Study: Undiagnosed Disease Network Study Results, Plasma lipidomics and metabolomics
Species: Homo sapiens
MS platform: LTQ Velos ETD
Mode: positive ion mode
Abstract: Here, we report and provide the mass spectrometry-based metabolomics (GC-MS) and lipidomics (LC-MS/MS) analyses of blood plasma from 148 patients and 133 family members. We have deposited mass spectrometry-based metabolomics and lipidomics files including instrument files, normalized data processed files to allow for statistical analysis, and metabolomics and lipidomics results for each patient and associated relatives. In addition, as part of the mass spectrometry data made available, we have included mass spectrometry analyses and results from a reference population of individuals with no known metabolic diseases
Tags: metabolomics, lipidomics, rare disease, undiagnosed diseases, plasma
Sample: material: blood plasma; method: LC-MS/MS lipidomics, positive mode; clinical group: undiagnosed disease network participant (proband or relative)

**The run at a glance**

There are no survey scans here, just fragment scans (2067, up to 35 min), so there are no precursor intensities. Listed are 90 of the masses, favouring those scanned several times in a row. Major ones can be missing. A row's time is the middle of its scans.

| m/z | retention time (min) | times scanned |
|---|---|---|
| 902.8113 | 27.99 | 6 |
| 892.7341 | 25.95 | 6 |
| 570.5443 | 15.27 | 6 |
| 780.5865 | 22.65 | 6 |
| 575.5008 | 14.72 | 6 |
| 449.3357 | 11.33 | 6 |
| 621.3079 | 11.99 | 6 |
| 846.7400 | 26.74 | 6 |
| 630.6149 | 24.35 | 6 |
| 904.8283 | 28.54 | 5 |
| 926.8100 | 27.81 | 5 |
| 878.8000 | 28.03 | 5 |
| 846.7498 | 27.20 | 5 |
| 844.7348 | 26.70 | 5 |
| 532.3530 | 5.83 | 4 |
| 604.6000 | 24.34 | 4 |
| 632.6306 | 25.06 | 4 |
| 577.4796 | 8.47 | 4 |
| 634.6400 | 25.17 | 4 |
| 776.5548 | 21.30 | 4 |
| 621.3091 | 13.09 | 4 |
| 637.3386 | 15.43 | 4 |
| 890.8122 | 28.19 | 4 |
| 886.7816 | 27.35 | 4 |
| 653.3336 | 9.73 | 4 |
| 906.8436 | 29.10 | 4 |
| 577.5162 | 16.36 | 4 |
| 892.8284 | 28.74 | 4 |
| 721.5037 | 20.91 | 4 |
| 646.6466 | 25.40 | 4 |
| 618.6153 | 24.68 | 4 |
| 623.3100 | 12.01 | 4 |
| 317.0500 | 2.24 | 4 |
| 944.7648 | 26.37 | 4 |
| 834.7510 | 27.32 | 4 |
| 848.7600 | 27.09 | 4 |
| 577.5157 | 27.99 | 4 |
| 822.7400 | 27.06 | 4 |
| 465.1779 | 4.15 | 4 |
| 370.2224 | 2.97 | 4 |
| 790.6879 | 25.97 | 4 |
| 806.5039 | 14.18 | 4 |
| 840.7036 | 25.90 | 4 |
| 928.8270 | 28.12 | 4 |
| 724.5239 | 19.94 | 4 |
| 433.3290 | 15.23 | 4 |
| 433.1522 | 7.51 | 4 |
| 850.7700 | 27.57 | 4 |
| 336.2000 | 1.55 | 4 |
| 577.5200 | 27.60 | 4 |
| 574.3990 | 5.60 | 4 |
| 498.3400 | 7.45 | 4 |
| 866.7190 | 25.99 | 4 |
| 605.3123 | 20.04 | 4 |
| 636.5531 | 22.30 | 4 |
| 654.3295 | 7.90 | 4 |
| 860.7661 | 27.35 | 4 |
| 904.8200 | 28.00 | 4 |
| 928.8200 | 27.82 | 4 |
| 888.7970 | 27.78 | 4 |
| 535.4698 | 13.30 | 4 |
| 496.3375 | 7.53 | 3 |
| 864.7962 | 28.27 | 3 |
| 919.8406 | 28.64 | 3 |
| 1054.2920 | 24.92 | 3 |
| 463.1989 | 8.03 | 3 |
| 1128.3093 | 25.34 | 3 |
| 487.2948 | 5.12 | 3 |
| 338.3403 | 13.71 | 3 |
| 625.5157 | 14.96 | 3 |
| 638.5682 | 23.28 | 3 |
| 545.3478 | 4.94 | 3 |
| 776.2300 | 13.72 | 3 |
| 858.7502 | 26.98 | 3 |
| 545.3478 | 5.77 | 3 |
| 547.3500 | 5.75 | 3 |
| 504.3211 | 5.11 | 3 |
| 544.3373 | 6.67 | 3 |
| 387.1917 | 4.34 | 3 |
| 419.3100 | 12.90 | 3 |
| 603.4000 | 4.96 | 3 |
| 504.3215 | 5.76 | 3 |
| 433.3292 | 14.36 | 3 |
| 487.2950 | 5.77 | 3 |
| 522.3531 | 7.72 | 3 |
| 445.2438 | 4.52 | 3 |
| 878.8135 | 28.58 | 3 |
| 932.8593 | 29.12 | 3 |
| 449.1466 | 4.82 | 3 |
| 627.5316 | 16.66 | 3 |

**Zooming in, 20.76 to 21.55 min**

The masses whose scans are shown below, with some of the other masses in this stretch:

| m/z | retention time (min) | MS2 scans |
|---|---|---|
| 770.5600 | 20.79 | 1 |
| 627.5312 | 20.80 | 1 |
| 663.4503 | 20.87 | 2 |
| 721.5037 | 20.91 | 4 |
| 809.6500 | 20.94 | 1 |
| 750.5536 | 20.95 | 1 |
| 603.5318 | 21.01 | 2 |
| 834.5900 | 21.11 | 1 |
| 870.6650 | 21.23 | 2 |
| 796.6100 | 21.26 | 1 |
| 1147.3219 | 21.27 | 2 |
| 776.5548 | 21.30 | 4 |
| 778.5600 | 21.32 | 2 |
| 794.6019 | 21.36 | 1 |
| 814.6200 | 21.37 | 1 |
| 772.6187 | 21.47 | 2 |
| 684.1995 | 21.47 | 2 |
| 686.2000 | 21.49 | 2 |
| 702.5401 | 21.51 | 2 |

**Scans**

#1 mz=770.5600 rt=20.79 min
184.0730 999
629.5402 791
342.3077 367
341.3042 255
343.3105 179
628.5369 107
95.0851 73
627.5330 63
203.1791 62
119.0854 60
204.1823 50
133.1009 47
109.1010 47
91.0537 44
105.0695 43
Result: By mass alone: 119.0854 C9H11+, 95.0851 C7H11+.

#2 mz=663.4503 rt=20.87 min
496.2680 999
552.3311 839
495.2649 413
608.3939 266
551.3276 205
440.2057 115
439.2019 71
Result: [M+H]+ of C42H63O4P, probably Tris(2,4-di-tert-butylphenyl)phosphate, CC(C)(C)c1ccc(OP(=O)(Oc2ccc(C(C)(C)C)cc2C(C)(C)C)Oc2ccc(C(C)(C)C)cc2C(C)(C)C)c(C(C)(C)C)c1.

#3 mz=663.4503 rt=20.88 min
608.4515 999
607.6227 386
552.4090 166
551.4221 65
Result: The ion is C42H64O4P+. This scan alone may not settle the call. Some main peaks are unassigned, so the spectrum may be mixed.

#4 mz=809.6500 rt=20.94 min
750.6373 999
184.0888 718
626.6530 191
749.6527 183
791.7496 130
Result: A weak lead: SM 42:4;O2, C47H89N2O6P, [M+H]+. This scan alone may not settle the call.
Peak formulas, by exact mass: 750.6373 C45H87N2O4P+•

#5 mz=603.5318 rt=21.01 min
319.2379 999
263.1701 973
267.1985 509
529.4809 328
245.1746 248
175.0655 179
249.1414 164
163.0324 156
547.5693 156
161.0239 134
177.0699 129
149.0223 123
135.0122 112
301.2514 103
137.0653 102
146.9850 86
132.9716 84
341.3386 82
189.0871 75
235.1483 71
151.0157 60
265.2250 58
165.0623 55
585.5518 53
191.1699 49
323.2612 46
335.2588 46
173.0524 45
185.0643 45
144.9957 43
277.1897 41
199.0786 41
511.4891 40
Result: The ion is C39H71O4+. This scan alone may not settle the call.

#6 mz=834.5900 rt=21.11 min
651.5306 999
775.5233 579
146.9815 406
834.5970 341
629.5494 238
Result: Ion formula probably C46H86NNaO8P+. Likely class: Glycerophospholipids.
Peak formulas, by exact mass: 834.5970 C46H86NNaO8P+ precursor; 775.5233 C43H77NaO8P+ (loss of C3H9N); 629.5494 C41H73O4+; 146.9815 C2H5NaO4P+

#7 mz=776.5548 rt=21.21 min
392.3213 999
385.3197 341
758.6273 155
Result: The ion is C45H79NO7P+. This scan alone may not settle the call.

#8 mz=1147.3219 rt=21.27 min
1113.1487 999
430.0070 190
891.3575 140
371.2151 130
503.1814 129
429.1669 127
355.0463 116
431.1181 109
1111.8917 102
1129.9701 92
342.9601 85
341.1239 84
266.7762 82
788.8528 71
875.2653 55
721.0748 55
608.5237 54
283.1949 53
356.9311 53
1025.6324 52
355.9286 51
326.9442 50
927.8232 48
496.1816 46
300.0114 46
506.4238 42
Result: Ion formula probably C54H60NaO26+. Some main peaks are unassigned, so the spectrum may be mixed.

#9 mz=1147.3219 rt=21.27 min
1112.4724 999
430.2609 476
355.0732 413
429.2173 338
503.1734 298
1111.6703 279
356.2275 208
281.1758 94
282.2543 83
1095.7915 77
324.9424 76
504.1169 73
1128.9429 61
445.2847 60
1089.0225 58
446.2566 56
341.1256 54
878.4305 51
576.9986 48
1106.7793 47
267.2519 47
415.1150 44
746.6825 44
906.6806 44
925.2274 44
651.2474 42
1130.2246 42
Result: Ion formula probably C54H60NaO26+.

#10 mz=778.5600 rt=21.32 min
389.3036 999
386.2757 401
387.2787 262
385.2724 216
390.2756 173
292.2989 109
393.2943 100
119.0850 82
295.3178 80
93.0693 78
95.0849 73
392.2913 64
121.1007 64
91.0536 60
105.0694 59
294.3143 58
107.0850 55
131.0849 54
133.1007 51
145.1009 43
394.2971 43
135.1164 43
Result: By mass alone: 133.1007 C10H13+, 131.0849 C10H11+, 121.1007 C9H13+, 119.0850 C9H11+, 107.0850 C8H11+, 105.0694 C8H9+, 95.0849 C7H11+, 93.0693 C7H9+, 91.0536 C7H7+.

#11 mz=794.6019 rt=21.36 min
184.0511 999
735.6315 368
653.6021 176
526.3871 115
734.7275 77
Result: Probably PC 38:3, C46H86NO8P, as [M+H-H2O]+.

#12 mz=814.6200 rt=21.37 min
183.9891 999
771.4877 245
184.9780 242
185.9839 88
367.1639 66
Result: Ion formula probably C46H87NO8P+. The selected precursor is its M+2 isotope peak.

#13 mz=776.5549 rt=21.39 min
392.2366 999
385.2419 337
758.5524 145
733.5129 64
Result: The ion is C45H79NO7P+. Likely class: Glycerophospholipids. This scan alone may not settle the call.
Peak formulas, by exact mass: 733.5129 C43H74O7P+ (loss of C2H5N); 392.2366 C29H30N+

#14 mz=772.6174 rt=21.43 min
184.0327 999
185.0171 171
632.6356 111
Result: Ion formula probably C44H87NO7P+.

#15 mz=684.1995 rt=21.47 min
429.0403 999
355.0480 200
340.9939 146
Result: Reads as siloxane background ion. This scan alone may not settle the call.

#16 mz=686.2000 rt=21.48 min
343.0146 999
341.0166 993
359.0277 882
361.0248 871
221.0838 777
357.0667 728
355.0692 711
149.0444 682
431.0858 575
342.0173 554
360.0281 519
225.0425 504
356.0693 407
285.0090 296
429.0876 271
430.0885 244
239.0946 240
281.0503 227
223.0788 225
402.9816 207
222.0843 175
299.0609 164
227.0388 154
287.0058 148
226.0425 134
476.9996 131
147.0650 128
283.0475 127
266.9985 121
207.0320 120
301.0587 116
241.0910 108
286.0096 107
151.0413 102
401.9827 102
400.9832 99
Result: By mass alone: 149.0444 C5H9O5+, 147.0650 C6H11O4+.

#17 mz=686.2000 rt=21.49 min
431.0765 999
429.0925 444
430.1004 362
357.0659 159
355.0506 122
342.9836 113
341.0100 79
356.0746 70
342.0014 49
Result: Reads as siloxane background ion. This scan alone may not settle the call.

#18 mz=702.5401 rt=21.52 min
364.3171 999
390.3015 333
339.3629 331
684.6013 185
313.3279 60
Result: Ion formula probably C39H77NO7P+. This scan alone may not settle the call. Some main peaks are unassigned, so the spectrum may be mixed.

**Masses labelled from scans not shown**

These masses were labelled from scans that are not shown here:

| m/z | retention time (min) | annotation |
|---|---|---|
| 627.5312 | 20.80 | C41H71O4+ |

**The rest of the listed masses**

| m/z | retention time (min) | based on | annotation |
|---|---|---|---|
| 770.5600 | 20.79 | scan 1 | unassigned |
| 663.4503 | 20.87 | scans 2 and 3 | likely Tris(2,4-di-tert-butylphenyl)phosphate, C42H63O4P [M+H]+, usually a lab contaminant |
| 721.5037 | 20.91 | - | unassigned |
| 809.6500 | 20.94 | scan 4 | tentatively SM 42:4;O2, C47H89N2O6P [M+H]+ |
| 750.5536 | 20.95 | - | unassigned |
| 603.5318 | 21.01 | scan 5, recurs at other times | probably C39H71O4+ (perhaps background, or a peak's tail) |
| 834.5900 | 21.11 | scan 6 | tentatively C46H86NNaO8P+ |
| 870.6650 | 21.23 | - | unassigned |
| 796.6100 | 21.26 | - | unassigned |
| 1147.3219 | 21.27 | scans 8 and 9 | tentatively C54H60NaO26+ (the spectrum may be mixed) |
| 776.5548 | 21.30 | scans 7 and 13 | probably C45H79NO7P+ |
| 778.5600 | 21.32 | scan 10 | unassigned |
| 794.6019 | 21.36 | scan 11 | likely PC 38:3, C46H86NO8P [M+H-H2O]+ |
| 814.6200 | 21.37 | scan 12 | perhaps an isotope peak of C46H87NO8P+ |
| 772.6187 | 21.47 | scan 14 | tentatively C44H87NO7P+ |
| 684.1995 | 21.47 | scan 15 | probably a siloxane background ion |
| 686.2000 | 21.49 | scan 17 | probably a siloxane background ion |
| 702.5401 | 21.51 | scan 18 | tentatively C39H77NO7P+ (the spectrum may be mixed) |